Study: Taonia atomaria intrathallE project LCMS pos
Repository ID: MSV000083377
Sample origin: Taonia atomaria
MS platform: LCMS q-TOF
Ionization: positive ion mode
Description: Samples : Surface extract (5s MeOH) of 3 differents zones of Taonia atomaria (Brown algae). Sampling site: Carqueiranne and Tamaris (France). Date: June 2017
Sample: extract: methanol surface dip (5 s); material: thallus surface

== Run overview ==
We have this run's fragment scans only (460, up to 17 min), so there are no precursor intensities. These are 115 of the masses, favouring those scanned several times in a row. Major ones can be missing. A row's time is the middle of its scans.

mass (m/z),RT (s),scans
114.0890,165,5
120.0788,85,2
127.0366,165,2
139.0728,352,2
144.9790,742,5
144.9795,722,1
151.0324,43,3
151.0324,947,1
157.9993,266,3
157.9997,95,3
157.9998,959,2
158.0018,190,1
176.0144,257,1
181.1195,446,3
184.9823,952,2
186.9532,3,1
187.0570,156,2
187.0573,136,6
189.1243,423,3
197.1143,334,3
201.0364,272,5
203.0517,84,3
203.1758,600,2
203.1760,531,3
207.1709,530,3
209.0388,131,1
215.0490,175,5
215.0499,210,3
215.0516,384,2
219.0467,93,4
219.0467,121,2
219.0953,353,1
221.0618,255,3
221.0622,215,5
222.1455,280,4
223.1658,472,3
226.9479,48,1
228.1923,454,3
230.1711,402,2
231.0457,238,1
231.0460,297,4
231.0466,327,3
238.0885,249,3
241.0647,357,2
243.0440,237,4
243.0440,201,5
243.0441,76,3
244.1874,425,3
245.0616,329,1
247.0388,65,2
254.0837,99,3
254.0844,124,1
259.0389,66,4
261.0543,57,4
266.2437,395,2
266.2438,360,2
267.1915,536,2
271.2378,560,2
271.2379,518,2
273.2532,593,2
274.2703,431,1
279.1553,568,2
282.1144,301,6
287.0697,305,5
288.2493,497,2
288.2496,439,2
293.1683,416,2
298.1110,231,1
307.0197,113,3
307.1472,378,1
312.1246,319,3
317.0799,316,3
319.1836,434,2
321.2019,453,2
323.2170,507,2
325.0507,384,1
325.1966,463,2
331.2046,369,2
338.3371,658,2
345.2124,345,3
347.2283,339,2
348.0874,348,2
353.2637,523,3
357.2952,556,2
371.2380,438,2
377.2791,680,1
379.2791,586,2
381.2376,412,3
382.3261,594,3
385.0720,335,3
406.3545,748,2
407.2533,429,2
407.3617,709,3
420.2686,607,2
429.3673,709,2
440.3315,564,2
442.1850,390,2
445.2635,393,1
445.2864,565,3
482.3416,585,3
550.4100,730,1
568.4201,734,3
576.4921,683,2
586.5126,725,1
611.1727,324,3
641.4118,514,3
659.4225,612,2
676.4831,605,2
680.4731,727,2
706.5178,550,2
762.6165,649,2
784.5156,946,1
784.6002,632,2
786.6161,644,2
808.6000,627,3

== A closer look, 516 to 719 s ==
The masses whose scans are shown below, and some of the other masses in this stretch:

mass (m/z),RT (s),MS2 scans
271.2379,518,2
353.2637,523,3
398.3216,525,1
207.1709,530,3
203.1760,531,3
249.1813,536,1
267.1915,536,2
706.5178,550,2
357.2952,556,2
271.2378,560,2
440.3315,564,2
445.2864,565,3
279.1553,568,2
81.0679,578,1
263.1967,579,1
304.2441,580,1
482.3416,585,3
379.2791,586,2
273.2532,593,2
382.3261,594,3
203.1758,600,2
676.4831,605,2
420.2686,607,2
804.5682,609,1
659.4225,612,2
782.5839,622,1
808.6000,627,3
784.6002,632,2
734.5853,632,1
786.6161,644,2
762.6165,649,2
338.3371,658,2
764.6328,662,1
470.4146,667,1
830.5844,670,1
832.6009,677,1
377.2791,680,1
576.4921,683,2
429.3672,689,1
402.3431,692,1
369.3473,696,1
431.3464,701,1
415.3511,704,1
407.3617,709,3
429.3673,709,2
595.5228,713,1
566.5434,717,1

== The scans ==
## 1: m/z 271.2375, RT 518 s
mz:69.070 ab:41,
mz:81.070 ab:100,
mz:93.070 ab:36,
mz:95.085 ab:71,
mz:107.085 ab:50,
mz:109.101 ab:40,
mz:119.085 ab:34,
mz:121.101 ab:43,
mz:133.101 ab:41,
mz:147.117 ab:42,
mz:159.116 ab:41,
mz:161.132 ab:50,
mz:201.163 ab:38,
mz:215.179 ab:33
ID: Tentative composition C20H31+. This scan alone may not settle the call.
Assigned peaks:
69.070: C5H9+
81.070: C6H9+
93.070: C7H9+
95.085: C7H11+
107.085: C8H11+
109.101: C8H13+
119.085: C9H11+
121.101: C9H13+
133.101: C10H13+
147.117: C11H15+
159.116: C12H15+
161.132: C12H17+
201.163: C15H21+
215.179: C16H23+

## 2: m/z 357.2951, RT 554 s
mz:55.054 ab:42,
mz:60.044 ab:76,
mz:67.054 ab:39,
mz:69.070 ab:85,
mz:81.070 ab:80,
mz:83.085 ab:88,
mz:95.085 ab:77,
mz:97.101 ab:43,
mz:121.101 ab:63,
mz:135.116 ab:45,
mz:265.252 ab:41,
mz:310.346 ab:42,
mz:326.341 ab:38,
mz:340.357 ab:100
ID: Ion formula C21H41O4+; adduct and structure open. Class: Glycerolipids.
Assigned peaks:
55.054: C4H7+
67.054: C5H7+
69.070: C5H9+
81.070: C6H9+
83.085: C6H11+
95.085: C7H11+
97.101: C7H13+
121.101: C9H13+
135.116: C10H15+
265.252: C18H33O+

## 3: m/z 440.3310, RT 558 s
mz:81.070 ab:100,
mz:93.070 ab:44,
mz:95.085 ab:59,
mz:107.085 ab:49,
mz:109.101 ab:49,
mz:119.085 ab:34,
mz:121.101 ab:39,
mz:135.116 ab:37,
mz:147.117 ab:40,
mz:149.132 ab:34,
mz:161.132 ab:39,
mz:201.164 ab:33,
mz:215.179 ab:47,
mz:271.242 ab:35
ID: Tentative composition C25H46NO5+. This ion alone may not settle the call.
Assigned peaks:
81.070: C6H9+
93.070: C7H9+
95.085: C7H11+
107.085: C8H11+
109.101: C8H13+
119.085: C9H11+
121.101: C9H13+
135.116: C10H15+
147.117: C11H15+
149.132: C11H17+
161.132: C12H17+
201.164: C15H21+
215.179: C16H23+

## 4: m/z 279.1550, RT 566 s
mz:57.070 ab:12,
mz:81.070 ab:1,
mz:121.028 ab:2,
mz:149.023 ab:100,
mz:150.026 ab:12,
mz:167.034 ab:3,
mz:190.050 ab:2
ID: [M+H]+ of C16H22O4; a weak lead is Dibutyl phthalate, CCCCOC(=O)c1ccccc1C(=O)OCCCC or something close to it. Class: Benzene and substituted derivatives.
Assigned peaks:
57.070: C4H9+
149.023: C8H5O3+

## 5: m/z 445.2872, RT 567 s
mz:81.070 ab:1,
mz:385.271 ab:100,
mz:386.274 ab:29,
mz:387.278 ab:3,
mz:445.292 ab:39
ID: C25H42NaO5+; most likely C25H42O5 as [M+Na]+. No structure assigned.
Assigned peaks:
385.271: C23H38NaO3+
445.292: C25H42NaO5+ (precursor)

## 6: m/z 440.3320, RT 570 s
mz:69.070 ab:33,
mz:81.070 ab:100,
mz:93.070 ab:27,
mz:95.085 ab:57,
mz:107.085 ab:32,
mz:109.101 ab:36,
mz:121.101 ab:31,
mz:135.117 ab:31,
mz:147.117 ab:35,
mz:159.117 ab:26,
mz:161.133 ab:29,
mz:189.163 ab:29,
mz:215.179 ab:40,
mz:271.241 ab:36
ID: Appears at about the same time as scan 5, and together they fit one molecule, C25H42O5, as [M+Na]+ there and [M+NH4]+ here. The ion is then C25H46NO5+.
Assigned peaks:
69.070: C5H9+
81.070: C6H9+
93.070: C7H9+
95.085: C7H11+
107.085: C8H11+
109.101: C8H13+
121.101: C9H13+
135.117: C10H15+
147.117: C11H15+
159.117: C12H15+
161.133: C12H17+
189.163: C14H21+
215.179: C16H23+

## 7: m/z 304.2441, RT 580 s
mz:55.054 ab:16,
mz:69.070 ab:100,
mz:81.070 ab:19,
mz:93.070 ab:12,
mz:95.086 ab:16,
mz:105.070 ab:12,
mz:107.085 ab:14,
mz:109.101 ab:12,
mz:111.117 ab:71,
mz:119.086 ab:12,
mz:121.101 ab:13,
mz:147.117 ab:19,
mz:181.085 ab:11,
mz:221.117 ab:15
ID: [M+NH4]+ of C16H30O4, probably 2,2,4-Trimethyl-1,3-pentadienol diisobutyrate, CC(C)C(=O)OCC(C)(C)C(OC(=O)C(C)C)C(C)C. Class: Carboxylic acids and derivatives. This scan alone may not settle the call.
Possible structures for C16H30O4 [M+NH4]+ (probability):
2,2,4-Trimethyl-1,3-pentadienol diisobutyrate, CC(C)C(=O)OCC(C)(C)C(OC(=O)C(C)C)C(C)C (0.77)
none of these (0.23)
Assigned peaks:
55.054: C4H7+
69.070: C5H9+
81.070: C6H9+
93.070: C7H9+
95.086: C7H11+
105.070: C8H9+
107.085: C8H11+
109.101: C8H13+
111.117: C8H15+
119.086: C9H11+
121.101: C9H13+
147.117: C11H15+

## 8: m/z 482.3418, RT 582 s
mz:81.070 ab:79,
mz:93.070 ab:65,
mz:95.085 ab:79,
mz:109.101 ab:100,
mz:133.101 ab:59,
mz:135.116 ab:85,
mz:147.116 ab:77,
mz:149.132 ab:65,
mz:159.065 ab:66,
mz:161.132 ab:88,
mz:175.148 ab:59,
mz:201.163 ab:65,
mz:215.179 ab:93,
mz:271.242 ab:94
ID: C27H48NO6+; most likely C27H44O6 as [M+NH4]+. No structure assigned. Class: Prenol lipids.
Assigned peaks:
81.070: C6H9+
93.070: C7H9+
95.085: C7H11+
109.101: C8H13+
133.101: C10H13+
135.116: C10H15+
147.116: C11H15+
149.132: C11H17+
159.065: C7H11O4+
161.132: C12H17+
175.148: C13H19+
201.163: C15H21+
215.179: C16H23+
271.242: C20H31+

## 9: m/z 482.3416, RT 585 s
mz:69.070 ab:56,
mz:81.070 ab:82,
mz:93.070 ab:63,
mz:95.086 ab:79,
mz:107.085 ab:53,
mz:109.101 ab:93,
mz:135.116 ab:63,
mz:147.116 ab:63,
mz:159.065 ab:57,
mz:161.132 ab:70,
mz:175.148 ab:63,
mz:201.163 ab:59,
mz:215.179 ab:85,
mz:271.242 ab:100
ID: C27H48NO6+; most likely C27H44O6 as [M+NH4]+. No structure assigned. Class: Prenol lipids.
Assigned peaks:
69.070: C5H9+
81.070: C6H9+
93.070: C7H9+
95.086: C7H11+
107.085: C8H11+
109.101: C8H13+
135.116: C10H15+
147.116: C11H15+
159.065: C7H11O4+
161.132: C12H17+
175.148: C13H19+
201.163: C15H21+
215.179: C16H23+
271.242: C20H31+

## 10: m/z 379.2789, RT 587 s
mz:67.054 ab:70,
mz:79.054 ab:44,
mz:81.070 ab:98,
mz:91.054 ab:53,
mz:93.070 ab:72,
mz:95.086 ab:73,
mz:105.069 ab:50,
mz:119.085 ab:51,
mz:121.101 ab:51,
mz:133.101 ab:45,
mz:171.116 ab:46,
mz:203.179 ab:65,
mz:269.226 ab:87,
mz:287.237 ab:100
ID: C23H39O4+; most likely C23H38O4 as [M+H]+. No structure assigned. Class: Glycerolipids. This scan alone may not settle the call.
Assigned peaks:
67.054: C5H7+
79.054: C6H7+
81.070: C6H9+
91.054: C7H7+
93.070: C7H9+
95.086: C7H11+
105.069: C8H9+
119.085: C9H11+
121.101: C9H13+
133.101: C10H13+
171.116: C13H15+
203.179: C15H23+
269.226: C20H29+
287.237: C20H31O+

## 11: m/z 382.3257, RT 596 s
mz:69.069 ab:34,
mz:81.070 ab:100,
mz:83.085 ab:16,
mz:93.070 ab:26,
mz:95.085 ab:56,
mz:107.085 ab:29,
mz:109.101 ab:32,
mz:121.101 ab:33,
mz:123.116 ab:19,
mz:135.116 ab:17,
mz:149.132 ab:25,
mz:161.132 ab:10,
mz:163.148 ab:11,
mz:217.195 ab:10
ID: C23H44NO3+; most likely C23H40O3 as [M+NH4]+. No structure assigned. Class: Prenol lipids.
Assigned peaks:
69.069: C5H9+
81.070: C6H9+
83.085: C6H11+
93.070: C7H9+
95.085: C7H11+
107.085: C8H11+
109.101: C8H13+
121.101: C9H13+
123.116: C9H15+
135.116: C10H15+
149.132: C11H17+
161.132: C12H17+
163.148: C12H19+

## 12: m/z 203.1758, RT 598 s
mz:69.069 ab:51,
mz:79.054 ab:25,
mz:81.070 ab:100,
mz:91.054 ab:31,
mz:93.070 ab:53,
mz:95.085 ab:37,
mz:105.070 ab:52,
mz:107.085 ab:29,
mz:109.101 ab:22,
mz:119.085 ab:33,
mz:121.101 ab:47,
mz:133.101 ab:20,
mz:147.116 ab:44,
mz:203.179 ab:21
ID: Tentative composition C15H23+. This scan alone may not settle the call.
Assigned peaks:
69.069: C5H9+
79.054: C6H7+
81.070: C6H9+
91.054: C7H7+
93.070: C7H9+
95.085: C7H11+
105.070: C8H9+
107.085: C8H11+
109.101: C8H13+
119.085: C9H11+
121.101: C9H13+
133.101: C10H13+
147.116: C11H15+
203.179: C15H23+ (precursor)

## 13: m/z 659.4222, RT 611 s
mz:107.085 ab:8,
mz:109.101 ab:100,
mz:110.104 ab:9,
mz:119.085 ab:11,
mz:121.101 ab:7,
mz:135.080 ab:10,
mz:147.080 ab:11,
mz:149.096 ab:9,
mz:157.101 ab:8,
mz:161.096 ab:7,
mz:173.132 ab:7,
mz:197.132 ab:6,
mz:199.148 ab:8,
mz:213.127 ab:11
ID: [M+H]+ of C42H58O6, probably Fucoxanthin, CC(=O)OC1CC(C)(C)C(=C=CC(C)=CC=CC(C)=CC=CC=C(C)C=CC=C(C)C(=O)CC23OC2(C)CC(O)CC3(C)C)C(C)(O)C1. Class: Prenol lipids.
Possible structures for C42H58O6 [M+H]+ (probability):
Fucoxanthin, CC(=O)OC1CC(C)(C)C(=C=CC(C)=CC=CC(C)=CC=CC=C(C)C=CC=C(C)C(=O)CC23OC2(C)CC(O)CC3(C)C)C(C)(O)C1 (0.87)
none of these (0.13)
Assigned peaks:
107.085: C8H11+
109.101: C8H13+
119.085: C9H11+
121.101: C9H13+
135.080: C9H11O+
147.080: C10H11O+
149.096: C10H13O+
157.101: C12H13+
161.096: C11H13O+
173.132: C13H17+
197.132: C15H17+
199.148: C15H19+
213.127: C15H17O+

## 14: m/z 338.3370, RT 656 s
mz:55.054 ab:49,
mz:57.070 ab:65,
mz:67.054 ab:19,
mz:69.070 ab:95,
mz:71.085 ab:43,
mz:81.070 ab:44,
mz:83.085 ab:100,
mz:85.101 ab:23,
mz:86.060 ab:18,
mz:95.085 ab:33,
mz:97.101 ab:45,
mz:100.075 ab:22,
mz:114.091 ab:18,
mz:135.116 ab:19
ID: A weak lead: FA 22:1 amide, C22H43NO, [M+H]+.
Assigned peaks:
55.054: C4H7+
57.070: C4H9+
67.054: C5H7+
69.070: C5H9+
71.085: C5H11+
81.070: C6H9+
83.085: C6H11+
85.101: C6H13+
86.060: C4H8NO+
95.085: C7H11+
97.101: C7H13+
100.075: C5H10NO+
114.091: C6H12NO+
135.116: C10H15+

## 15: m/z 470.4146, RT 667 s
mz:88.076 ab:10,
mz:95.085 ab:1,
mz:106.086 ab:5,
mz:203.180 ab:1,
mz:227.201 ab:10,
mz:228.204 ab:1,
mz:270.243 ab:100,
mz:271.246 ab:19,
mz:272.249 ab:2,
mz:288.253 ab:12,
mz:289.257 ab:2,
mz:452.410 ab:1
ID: [M+H]+ of C28H55NO4; a weak lead is 2-[dodecanoyl(2-hydroxyethyl)amino]ethyl dodecanoate, CCCCCCCCCCCC(=O)OCCN(CCO)C(=O)CCCCCCCCCCC or something close to it. Class: Fatty Acyls.
Assigned peaks:
88.076: C4H10NO+
106.086: C4H12NO2+
227.201: C14H27O2+
270.243: C16H32NO2+
288.253: C16H34NO3+

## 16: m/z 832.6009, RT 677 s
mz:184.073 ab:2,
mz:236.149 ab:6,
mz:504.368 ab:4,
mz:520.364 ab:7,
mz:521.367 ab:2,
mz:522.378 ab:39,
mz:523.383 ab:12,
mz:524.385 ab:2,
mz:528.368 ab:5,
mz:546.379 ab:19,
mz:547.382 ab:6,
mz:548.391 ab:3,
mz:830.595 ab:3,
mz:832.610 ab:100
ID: Tentative composition C52H82NO7+.
Assigned peaks:
236.149: C10H22NO5+
504.368: C30H50NO5+
520.364: C30H50NO6+
522.378: C30H52NO6+
528.368: C32H50NO5+
546.379: C32H52NO6+
832.610: C52H82NO7+ (precursor)

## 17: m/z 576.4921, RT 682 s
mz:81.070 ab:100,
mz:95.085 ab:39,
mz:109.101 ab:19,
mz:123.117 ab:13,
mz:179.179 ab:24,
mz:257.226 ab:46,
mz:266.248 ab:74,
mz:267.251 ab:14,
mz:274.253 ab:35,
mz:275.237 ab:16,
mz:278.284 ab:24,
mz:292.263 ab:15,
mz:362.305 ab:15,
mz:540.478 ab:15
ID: A weak lead: Cer 36:4;O3, C36H65NO4, [M+H]+.
Assigned peaks:
81.070: C6H9+
95.085: C7H11+
109.101: C8H13+
123.117: C9H15+
179.179: C13H23+
257.226: C19H29+
266.248: C17H32NO+
274.253: C19H32N+
275.237: C19H31O+
278.284: C19H36N+
292.263: C19H34NO+
362.305: C23H40NO2+
540.478: C36H62NO2+

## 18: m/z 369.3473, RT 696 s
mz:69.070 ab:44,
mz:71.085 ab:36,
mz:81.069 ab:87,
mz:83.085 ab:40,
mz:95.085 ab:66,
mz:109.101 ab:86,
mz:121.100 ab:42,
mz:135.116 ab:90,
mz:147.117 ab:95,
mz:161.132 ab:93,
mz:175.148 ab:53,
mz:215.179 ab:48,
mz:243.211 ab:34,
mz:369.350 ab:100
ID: [M+H-2H2O]+ of C27H48O2; a weak lead is 5-beta-cholestan-3-beta,6-beta-diol, CC(C)CCCC(C)C1CCC2C3CC(O)C4CC(O)CCC4(C)C3CCC12C or something close to it. Class: Steroids and steroid derivatives.
Assigned peaks:
69.070: C5H9+
71.085: C5H11+
81.069: C6H9+
83.085: C6H11+
95.085: C7H11+
109.101: C8H13+
121.100: C9H13+
135.116: C10H15+
147.117: C11H15+
161.132: C12H17+
175.148: C13H19+
215.179: C16H23+
243.211: C18H27+
369.350: C27H45+ (precursor)

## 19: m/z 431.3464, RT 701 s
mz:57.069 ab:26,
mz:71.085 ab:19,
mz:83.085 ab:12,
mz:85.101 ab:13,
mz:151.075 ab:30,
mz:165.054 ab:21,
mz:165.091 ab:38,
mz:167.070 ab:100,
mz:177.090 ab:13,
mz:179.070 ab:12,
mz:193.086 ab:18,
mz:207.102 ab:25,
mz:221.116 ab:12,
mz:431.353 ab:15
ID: C28H47O3+; most likely C28H46O3 as [M+H]+. No structure assigned. Class: Prenol lipids.
Possible structures for C28H46O3 [M+H]+ (probability):
CC(=CCC1=C(O)C(C)=C(C)C(=O)C1=O)CCCC(C)CCCC(C)CCCC(C)C (0.25)
CC1=C(C)C2=C(CCC(C)(CCCC(C)CCCC(C)CCCC(C)C)O2)C(=O)C1=O (0.19)
2-hexadecyl-2,7,8-trimethyl-3,4-dihydrochromene-5,6-dione, CCCCCCCCCCCCCCCCC1(C)CCC2=C(O1)C(C)=C(C)C(=O)C2=O (0.03)
none of these (0.53)
Assigned peaks:
57.069: C4H9+
71.085: C5H11+
83.085: C6H11+
85.101: C6H13+
151.075: C9H11O2+
165.054: C9H9O3+
165.091: C10H13O2+
167.070: C9H11O3+
177.090: C11H13O2+
179.070: C10H11O3+
193.086: C11H13O3+
207.102: C12H15O3+
221.116: C13H17O3+
431.353: C28H47O3+ (precursor)

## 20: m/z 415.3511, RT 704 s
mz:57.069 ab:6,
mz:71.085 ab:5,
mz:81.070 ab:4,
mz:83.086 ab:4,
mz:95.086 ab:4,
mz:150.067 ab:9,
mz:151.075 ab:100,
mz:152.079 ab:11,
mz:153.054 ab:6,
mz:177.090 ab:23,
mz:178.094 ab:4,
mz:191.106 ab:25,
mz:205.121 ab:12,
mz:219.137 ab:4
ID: Tentative composition C28H47O2+. Class: Prenol lipids.
Possible structures for C28H46O2 [M+H]+ (probability):
CC(C)=CCCC(C)CCCC(C)CCCC1(C)CCc2cc(O)c(C)c(C)c2O1 (0.28)
CC(C)=CCCC(C)CCCC(C)CCCC1(C)CCc2c(C)c(O)cc(C)c2O1 (0.13)
none of these (0.59)
Assigned peaks:
57.069: C4H9+
71.085: C5H11+
81.070: C6H9+
151.075: C9H11O2+
177.090: C11H13O2+

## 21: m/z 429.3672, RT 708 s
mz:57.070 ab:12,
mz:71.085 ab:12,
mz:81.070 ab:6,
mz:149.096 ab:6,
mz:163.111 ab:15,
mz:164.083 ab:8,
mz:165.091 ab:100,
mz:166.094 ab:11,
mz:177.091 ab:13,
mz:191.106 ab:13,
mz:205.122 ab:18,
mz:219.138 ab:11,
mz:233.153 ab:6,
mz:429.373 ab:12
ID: Ion formula C29H49O2+; adduct and structure open. This scan alone may not settle the call.
Possible structures (probability):
Cc1c(C)c2c(c(C)c1O)C=CC(C)(CCCC(C)CCCC(C)CCCC(C)C)O2 as [M+H]+ (0.10)
Tocopherylquinone, CC1=C(C)C(=O)C(CCC(C)(O)CCCC(C)CCCC(C)CCCC(C)C)=C(C)C1=O as [M+H-H2O]+ (0.07)
Cc1c(C)c2c(c(C)c1O)CCC(C)(CCCC(C)CCCC(C)CCCC(C)(C)O)O2 as [M+H-H2O]+ (0.03)
13-hydroxy-alpha-tocopherol, Cc1c(C)c2c(c(C)c1O)CCC(C)(CCCC(C)CCCC(C)CCCC(C)CO)O2 as [M+H-H2O]+ (0.03)
none of these (0.77)
Assigned peaks:
57.070: C4H9+
71.085: C5H11+
81.070: C6H9+
149.096: C10H13O+
163.111: C11H15O+
165.091: C10H13O2+
177.091: C11H13O2+
191.106: C12H15O2+
205.122: C13H17O2+
219.138: C14H19O2+
233.153: C15H21O2+
429.373: C29H49O2+ (precursor)

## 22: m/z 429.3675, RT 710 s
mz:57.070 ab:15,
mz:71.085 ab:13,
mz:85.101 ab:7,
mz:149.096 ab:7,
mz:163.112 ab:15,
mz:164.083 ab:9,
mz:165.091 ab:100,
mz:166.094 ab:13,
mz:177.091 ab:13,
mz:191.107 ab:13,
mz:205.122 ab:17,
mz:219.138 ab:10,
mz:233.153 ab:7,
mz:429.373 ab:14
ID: Ion formula C29H49O2+; adduct and structure open. Class: Prenol lipids.
Possible structures (probability):
Cc1c(C)c2c(c(C)c1O)C=CC(C)(CCCC(C)CCCC(C)CCCC(C)C)O2 as [M+H]+ (0.12)
Tocopherylquinone, CC1=C(C)C(=O)C(CCC(C)(O)CCCC(C)CCCC(C)CCCC(C)C)=C(C)C1=O as [M+H-H2O]+ (0.09)
Cc1c(C)c2c(c(C)c1O)CCC(C)(CCCC(C)CCCC(C)CCCC(C)(C)O)O2 as [M+H-H2O]+ (0.04)
13-hydroxy-alpha-tocopherol, Cc1c(C)c2c(c(C)c1O)CCC(C)(CCCC(C)CCCC(C)CCCC(C)CO)O2 as [M+H-H2O]+ (0.03)
none of these (0.72)
Assigned peaks:
57.070: C4H9+
71.085: C5H11+
85.101: C6H13+
149.096: C10H13O+
163.112: C11H15O+
165.091: C10H13O2+
177.091: C11H13O2+
191.107: C12H15O2+
205.122: C13H17O2+
219.138: C14H19O2+
233.153: C15H21O2+
429.373: C29H49O2+ (precursor)

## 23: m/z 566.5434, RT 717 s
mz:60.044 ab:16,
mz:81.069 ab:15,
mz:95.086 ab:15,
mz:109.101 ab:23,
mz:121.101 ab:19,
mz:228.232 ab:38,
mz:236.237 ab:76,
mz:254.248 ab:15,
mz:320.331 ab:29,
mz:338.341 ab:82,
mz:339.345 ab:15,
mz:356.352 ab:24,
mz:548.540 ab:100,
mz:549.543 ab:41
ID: A weak lead: Cer 36:1;O2, C36H71NO3, [M+H]+. This scan alone may not settle the call.
Assigned peaks:
60.044: C2H6NO+
81.069: C6H9+
95.086: C7H11+
109.101: C8H13+
121.101: C9H13+
228.232: C14H30NO+
236.237: C16H30N+
254.248: C16H32NO+
320.331: C22H42N+
338.341: C22H44NO+
356.352: C22H46NO2+
548.540: C36H70NO2+

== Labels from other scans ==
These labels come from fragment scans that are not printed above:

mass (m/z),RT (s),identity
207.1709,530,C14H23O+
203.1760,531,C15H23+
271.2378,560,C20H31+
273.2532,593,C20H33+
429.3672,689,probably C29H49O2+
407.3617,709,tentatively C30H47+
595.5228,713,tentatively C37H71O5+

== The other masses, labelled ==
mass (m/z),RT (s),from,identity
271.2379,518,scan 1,tentatively C20H31+
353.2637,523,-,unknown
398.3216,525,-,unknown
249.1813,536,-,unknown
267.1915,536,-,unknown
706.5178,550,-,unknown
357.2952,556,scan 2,C21H41O4+
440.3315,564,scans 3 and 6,probably C25H42O5 [M+NH4]+
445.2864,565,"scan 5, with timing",probably [M+Na]+ of the molecule that gives 440.3315 (C25H42O5)
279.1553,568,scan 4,"tentatively Dibutyl phthalate or an isomer, C16H22O4 [M+H]+, usually a lab contaminant"
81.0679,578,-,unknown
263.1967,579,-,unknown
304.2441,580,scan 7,"likely 2,2,4-Trimethyl-1,3-pentadienol diisobutyrate, C16H30O4 [M+NH4]+, usually a lab contaminant"
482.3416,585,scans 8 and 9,probably C27H44O6 [M+NH4]+
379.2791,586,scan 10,probably C23H38O4 [M+H]+
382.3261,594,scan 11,probably C23H40O3 [M+NH4]+
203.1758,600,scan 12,tentatively C15H23+
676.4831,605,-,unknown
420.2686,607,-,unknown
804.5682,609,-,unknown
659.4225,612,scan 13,"likely Fucoxanthin, C42H58O6 [M+H]+"
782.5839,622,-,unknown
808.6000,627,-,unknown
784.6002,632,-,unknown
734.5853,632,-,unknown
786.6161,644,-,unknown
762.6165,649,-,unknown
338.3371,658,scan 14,"tentatively FA 22:1 amide, C22H43NO [M+H]+, usually a lab contaminant"
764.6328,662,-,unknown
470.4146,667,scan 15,"tentatively 2-[dodecanoyl(2-hydroxyethyl)amino]ethyl dodecanoate or an isomer, C28H55NO4 [M+H]+, usually a lab contaminant"
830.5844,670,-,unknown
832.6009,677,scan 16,tentatively C52H82NO7+
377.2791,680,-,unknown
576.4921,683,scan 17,"tentatively Cer 36:4;O3, C36H65NO4 [M+H]+"
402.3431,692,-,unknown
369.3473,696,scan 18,"tentatively 5-beta-cholestan-3-beta,6-beta-diol or an isomer, C27H48O2 [M+H-2H2O]+"
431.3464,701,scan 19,probably C28H46O3 [M+H]+
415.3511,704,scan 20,tentatively C28H47O2+
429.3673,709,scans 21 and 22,probably C29H49O2+
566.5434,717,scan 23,"tentatively Cer 36:1;O2, C36H71NO3 [M+H]+"

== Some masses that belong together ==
- At 564 s, 2 masses probably come from one molecule, C25H42O5: 440.3315 [M+NH4]+ and 445.2864 [M+Na]+.